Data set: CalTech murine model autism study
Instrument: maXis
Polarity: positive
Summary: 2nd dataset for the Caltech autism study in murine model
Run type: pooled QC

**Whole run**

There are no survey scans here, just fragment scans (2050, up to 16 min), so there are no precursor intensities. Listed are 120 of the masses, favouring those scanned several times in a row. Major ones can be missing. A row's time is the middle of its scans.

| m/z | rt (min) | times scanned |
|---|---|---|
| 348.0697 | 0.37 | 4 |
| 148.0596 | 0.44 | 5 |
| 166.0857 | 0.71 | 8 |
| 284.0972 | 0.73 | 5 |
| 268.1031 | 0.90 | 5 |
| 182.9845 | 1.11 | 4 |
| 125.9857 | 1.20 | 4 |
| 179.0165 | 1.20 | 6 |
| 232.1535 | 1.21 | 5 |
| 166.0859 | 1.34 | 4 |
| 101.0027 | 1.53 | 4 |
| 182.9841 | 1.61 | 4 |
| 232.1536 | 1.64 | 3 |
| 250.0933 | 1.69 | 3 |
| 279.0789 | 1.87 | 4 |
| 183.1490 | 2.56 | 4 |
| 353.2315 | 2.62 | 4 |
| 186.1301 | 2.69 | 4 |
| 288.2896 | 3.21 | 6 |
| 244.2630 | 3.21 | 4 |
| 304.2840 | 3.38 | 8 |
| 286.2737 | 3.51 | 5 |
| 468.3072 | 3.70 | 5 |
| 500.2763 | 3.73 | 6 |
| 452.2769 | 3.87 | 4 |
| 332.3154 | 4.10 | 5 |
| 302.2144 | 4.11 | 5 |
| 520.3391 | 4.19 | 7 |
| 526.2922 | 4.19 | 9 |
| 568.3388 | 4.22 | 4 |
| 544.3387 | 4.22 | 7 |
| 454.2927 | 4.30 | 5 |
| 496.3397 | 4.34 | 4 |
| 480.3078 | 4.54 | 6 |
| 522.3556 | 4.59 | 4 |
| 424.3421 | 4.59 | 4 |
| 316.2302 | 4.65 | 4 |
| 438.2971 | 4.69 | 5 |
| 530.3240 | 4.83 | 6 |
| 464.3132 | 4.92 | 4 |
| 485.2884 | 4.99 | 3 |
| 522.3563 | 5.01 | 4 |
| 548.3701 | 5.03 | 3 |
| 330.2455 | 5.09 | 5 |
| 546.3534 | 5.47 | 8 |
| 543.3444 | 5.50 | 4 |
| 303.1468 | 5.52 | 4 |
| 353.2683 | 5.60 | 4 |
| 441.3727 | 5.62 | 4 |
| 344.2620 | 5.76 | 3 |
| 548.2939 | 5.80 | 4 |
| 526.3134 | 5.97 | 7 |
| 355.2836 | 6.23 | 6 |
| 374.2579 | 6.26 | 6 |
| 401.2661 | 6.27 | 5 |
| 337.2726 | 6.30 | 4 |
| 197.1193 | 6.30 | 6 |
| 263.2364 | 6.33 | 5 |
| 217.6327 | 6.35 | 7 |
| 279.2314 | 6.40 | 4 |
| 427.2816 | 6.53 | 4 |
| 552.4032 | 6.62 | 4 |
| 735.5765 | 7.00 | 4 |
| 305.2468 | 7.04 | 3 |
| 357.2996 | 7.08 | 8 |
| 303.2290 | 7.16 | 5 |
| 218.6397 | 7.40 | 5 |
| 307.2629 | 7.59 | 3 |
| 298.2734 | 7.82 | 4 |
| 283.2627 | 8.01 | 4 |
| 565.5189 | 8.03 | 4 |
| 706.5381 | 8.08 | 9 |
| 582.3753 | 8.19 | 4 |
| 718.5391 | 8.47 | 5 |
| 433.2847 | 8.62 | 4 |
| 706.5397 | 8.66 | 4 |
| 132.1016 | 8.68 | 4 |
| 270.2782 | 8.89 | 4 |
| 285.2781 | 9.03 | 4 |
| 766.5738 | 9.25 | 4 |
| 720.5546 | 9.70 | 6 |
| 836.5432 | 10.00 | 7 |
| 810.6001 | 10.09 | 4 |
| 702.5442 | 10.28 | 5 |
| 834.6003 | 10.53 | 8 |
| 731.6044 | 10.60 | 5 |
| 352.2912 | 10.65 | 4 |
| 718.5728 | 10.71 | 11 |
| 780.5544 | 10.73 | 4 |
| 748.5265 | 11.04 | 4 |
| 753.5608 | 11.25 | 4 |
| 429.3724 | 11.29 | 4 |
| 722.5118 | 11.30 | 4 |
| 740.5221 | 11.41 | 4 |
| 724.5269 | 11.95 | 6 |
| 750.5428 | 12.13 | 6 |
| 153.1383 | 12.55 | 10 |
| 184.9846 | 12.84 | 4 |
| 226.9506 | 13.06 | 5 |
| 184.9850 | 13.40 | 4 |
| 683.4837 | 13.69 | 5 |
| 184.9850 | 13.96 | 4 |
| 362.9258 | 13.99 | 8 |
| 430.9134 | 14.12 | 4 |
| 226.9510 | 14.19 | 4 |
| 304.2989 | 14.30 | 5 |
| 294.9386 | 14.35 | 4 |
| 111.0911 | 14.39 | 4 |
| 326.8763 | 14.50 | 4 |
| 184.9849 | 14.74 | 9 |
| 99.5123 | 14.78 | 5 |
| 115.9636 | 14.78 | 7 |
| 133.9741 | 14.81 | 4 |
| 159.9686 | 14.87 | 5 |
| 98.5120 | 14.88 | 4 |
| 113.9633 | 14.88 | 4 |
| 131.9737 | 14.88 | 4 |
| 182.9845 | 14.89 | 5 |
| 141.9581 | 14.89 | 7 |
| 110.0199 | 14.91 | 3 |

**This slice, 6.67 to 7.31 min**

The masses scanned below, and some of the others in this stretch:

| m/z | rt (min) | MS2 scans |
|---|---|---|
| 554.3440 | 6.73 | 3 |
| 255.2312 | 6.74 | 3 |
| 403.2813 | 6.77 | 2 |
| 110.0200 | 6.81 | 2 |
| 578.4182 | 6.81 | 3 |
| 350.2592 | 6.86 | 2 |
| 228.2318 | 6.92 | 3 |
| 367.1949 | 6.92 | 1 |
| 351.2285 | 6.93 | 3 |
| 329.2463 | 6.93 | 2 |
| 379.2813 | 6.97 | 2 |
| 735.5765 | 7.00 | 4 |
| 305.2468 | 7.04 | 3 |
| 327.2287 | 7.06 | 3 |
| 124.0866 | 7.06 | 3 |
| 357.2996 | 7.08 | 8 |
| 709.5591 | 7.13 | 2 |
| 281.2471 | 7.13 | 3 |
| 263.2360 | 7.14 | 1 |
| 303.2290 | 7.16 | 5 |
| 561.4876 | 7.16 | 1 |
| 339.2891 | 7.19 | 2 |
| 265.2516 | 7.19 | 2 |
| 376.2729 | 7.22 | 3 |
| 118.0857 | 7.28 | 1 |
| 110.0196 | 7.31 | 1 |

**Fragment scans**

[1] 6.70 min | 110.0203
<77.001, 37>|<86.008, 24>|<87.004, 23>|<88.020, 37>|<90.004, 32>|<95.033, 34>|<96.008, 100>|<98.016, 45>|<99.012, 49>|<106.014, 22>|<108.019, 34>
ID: No confident formula. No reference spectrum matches.

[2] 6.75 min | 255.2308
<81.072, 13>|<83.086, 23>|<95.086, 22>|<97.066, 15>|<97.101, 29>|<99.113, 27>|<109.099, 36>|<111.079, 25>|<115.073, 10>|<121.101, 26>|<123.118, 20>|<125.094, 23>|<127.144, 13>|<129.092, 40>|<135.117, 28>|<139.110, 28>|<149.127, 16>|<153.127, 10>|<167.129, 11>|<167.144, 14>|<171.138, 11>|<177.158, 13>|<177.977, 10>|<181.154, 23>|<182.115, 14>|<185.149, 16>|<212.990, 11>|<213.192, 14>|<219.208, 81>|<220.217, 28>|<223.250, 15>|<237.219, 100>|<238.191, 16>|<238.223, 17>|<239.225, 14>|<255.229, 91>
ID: Small ions: 171.138 C10H19O2+, 167.129 C8H15N4+, 153.127 C10H17O+, 97.101 C7H13+, 83.086 C6H11+. No confident formula. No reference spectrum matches.

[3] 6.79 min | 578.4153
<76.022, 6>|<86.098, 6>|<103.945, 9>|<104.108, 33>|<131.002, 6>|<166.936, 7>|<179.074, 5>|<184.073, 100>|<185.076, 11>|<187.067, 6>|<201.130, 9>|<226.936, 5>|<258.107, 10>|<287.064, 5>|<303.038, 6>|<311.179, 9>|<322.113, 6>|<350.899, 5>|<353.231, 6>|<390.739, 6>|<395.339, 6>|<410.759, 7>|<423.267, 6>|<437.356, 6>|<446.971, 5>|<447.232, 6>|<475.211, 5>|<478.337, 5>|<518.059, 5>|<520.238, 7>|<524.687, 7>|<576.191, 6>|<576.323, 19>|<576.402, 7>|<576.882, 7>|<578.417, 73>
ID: Fragments are those of a lysophosphatidylcholine. Mass fits LPC 22:1, C30H60NO7P, as [M+H]+. The chain is known only by its carbons and double bonds.
Peak formulas, by exact mass:
  184.073: C5H15NO4P+
  578.417: C30H61NO7P+ precursor

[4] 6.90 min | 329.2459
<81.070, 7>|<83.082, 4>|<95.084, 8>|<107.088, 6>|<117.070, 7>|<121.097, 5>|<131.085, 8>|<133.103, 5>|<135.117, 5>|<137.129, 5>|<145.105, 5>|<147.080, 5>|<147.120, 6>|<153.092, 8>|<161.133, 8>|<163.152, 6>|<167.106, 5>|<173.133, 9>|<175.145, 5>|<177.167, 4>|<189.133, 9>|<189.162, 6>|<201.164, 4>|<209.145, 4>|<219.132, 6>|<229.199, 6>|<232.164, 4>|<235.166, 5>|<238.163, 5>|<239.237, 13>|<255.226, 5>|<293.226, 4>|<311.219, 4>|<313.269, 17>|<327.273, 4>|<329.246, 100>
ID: Composition C22H33O2+; not identified further. A better scan would help confirm this.

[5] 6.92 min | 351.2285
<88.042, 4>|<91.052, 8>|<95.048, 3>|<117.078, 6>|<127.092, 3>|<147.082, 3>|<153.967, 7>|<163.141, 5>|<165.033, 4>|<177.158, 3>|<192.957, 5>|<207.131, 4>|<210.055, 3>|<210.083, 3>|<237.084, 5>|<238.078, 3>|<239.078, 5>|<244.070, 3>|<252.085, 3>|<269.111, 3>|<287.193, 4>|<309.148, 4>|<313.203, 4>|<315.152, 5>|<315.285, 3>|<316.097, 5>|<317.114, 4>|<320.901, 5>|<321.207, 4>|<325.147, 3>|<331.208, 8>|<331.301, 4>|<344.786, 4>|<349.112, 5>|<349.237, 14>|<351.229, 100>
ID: Tentative composition C22H32NaO2+. Another ion of the same compound would help confirm this.

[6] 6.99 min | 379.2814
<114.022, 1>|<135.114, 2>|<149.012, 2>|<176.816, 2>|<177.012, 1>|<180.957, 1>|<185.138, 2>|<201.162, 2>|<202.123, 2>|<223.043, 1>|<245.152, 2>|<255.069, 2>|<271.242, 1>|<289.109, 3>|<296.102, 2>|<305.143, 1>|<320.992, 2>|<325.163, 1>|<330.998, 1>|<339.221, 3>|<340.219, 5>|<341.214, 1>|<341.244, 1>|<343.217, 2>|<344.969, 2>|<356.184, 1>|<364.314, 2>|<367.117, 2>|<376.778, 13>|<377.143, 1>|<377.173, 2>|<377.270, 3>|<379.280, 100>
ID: Tentative composition C21H40NaO4+. Possibly formed in the source.

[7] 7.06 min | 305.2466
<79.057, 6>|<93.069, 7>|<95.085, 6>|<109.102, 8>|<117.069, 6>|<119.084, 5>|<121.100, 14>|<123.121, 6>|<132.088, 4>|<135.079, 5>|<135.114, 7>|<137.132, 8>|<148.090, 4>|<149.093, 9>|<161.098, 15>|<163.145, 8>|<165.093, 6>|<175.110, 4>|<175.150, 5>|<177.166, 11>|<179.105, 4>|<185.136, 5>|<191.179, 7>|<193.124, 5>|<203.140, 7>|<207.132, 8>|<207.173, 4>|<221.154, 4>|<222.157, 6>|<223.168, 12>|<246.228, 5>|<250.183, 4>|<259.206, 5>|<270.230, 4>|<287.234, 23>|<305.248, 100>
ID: Composition C20H33O2+; not identified further.

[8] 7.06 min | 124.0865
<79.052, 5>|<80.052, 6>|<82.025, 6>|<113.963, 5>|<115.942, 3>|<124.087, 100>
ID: Likely formula C6H9N3 ([M+H]+, ion C6H10N3+).

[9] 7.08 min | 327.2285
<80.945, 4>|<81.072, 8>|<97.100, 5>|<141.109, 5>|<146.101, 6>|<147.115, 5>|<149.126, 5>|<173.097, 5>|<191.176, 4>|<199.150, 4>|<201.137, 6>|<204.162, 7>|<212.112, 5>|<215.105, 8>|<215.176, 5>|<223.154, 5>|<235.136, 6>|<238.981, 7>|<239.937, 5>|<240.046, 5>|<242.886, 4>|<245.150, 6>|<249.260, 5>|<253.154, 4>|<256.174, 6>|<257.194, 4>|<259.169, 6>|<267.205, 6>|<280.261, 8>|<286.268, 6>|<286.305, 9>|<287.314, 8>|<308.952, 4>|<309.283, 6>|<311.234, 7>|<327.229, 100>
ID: Tentative composition C20H32NaO2+. A better scan would help confirm this.

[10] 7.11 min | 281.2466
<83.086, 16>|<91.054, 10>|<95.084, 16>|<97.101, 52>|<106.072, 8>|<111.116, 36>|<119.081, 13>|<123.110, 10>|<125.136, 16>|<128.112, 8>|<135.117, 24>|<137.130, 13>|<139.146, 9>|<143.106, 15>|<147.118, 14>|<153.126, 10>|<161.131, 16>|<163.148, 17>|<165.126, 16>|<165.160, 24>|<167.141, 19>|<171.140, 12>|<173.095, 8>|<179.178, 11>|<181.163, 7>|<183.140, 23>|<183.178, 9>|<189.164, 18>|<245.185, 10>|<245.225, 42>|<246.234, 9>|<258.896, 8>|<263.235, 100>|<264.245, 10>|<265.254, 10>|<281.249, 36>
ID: A weak lead: FA 18:2, C18H32O2, [M+H]+. Confidence 0.56.
Peak formulas, by exact mass:
  83.086: C6H11+
  91.054: C7H7+
  97.101: C7H13+
  111.116: C8H15+
  135.117: C10H15+
  143.106: C8H15O2+
  153.126: C10H17O+
  163.148: C12H19+
  165.126: C11H17O+
  179.178: C13H23+
  245.225: C18H29+ (2 H2O lost)
  263.235: C18H31O+ (H2O lost)
  281.249: C18H33O2+ precursor

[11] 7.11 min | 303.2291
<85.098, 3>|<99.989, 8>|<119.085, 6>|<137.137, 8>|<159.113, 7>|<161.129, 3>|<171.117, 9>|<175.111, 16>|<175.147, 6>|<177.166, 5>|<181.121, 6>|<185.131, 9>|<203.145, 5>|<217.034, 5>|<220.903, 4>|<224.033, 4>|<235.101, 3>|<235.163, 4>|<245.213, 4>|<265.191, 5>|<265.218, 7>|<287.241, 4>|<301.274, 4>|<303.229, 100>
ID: Appears at about the same time as scan 10, and the two masses fit one molecule, C18H32O2, as [M+H]+ there and [M+Na]+ here. The ion is then C18H32NaO2+.

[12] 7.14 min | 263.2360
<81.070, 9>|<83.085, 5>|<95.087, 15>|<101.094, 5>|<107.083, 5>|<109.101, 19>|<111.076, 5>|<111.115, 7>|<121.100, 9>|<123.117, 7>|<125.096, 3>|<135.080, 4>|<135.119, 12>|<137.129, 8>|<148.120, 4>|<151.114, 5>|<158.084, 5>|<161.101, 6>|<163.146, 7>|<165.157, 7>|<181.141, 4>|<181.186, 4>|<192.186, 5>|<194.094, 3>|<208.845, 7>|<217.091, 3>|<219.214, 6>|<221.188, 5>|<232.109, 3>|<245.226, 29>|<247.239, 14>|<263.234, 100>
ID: Appears at about the same time as scan 10, and the two masses fit one molecule, C18H32O2, as [M+H]+ there and [M+H-H2O]+ here. From this scan alone: Losses from the precursor: H2O to 245.226, C3H6 to 221.188. Small ions: 125.096 C8H13O+, 123.117 C9H15+, 121.100 C9H13+, 109.101 C8H13+, 83.085 C6H11+, 81.070 C6H9+. No confident formula. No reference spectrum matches.

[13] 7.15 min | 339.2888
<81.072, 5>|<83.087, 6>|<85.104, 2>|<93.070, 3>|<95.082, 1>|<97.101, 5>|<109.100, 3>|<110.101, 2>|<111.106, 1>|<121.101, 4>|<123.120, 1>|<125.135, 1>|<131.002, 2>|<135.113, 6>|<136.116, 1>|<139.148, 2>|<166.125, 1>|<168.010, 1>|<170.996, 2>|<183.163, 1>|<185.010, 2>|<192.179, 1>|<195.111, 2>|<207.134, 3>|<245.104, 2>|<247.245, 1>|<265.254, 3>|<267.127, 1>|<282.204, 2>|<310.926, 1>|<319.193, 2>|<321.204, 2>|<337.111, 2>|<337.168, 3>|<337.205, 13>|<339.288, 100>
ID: Tentative composition C21H39O3+.

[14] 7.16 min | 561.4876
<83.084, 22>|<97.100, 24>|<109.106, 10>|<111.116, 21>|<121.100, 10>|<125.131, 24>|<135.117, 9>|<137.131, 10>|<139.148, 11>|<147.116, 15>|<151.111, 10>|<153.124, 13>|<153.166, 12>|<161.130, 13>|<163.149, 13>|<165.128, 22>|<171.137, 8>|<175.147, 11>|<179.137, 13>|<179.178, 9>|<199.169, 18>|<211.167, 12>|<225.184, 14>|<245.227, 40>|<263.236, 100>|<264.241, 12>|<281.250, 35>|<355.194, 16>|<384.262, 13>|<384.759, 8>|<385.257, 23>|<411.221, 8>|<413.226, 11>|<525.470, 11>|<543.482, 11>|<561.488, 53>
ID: Elutes with scan 10, and together they fit one molecule, C18H32O2, as [M+H]+ there and [2M+H]+ here. That would make the ion C36H65O4+.

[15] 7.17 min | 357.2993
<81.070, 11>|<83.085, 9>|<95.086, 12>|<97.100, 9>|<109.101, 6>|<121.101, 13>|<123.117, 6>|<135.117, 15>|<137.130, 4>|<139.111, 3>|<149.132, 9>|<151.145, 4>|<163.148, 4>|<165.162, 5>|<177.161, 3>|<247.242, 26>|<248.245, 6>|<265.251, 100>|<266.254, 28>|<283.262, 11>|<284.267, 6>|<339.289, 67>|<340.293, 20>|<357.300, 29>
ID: C21H40O4, seen as [M+H]+: MG 18:1. Double-bond position and branching are not determined. (monoacylglycerol).
Peak formulas, by exact mass:
  81.070: C6H9+
  83.085: C6H11+
  95.086: C7H11+
  97.100: C7H13+
  109.101: C8H13+
  121.101: C9H13+
  123.117: C9H15+
  135.117: C10H15+
  139.111: C9H15O+
  149.132: C11H17+
  163.148: C12H19+
  247.242: C18H31+
  265.251: C18H33O+ (C3H8O3 lost)
  283.262: C18H35O2+ (C3H6O2 lost)
  339.289: C21H39O3+ (H2O lost)
  357.300: C21H41O4+ precursor

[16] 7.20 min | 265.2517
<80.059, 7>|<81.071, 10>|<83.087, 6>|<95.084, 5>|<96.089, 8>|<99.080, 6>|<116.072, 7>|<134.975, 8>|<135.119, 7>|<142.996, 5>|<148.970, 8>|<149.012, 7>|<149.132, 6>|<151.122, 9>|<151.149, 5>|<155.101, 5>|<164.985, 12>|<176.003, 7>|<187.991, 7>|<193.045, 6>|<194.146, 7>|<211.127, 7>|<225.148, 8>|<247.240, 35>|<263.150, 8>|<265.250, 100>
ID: Losses from the precursor: H2O to 247.240. Small ions: 149.132 C11H17+, 99.080 C6H11O+. No confident formula. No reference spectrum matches.

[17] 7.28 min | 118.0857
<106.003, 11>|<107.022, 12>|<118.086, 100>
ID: Tentative composition C5H12NO2+.

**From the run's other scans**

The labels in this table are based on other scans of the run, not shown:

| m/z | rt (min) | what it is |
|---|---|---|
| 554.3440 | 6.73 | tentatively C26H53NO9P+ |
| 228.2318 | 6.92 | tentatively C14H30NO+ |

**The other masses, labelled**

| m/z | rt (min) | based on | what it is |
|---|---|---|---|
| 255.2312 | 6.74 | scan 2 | unassigned |
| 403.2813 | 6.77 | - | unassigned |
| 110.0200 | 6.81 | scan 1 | unassigned |
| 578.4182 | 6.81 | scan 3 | LPC 22:1, C30H60NO7P [M+H]+ |
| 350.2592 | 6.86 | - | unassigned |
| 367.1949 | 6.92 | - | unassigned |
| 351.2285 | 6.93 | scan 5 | tentatively C22H32NaO2+ |
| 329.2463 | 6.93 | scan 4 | probably C22H33O2+ |
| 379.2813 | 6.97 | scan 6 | tentatively C21H40NaO4+ |
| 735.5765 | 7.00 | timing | probably [2M+Na]+ of the molecule that gives 357.2996 (putatively MG 18:1) |
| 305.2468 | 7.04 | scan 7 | probably C20H33O2+ |
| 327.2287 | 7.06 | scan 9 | tentatively C20H32NaO2+ |
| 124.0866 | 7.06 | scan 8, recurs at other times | probably C6H9N3 [M+H]+ (perhaps background, or a peak's tail) |
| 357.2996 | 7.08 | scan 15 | putatively MG 18:1, C21H40O4 [M+H]+ |
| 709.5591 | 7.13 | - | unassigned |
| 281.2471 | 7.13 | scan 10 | tentatively FA 18:2, C18H32O2 [M+H]+ |
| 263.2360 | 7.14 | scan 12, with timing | probably [M+H-H2O]+ of the molecule that gives 281.2471 (tentatively FA 18:2) |
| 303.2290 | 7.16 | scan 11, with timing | probably [M+Na]+ of the molecule that gives 281.2471 (tentatively FA 18:2) |
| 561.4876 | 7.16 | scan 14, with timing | probably [2M+H]+ of the molecule that gives 281.2471 (tentatively FA 18:2) |
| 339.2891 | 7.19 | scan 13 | tentatively C21H39O3+ |
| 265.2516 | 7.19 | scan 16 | unassigned |
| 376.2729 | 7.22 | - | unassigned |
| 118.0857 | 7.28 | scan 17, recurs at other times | tentatively C5H12NO2+ (perhaps background, or a peak's tail) |
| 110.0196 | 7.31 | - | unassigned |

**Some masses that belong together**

- At 7.08 min, 2 masses probably come from one molecule, putatively MG 18:1 (C21H40O4): 357.2996 [M+H]+ and 735.5765 [2M+Na]+.
- At 7.13 min, 4 masses probably come from one molecule, tentatively FA 18:2 (C18H32O2): 281.2471 [M+H]+, 303.2290 [M+Na]+, 263.2360 [M+H-H2O]+ and 561.4876 [2M+H]+.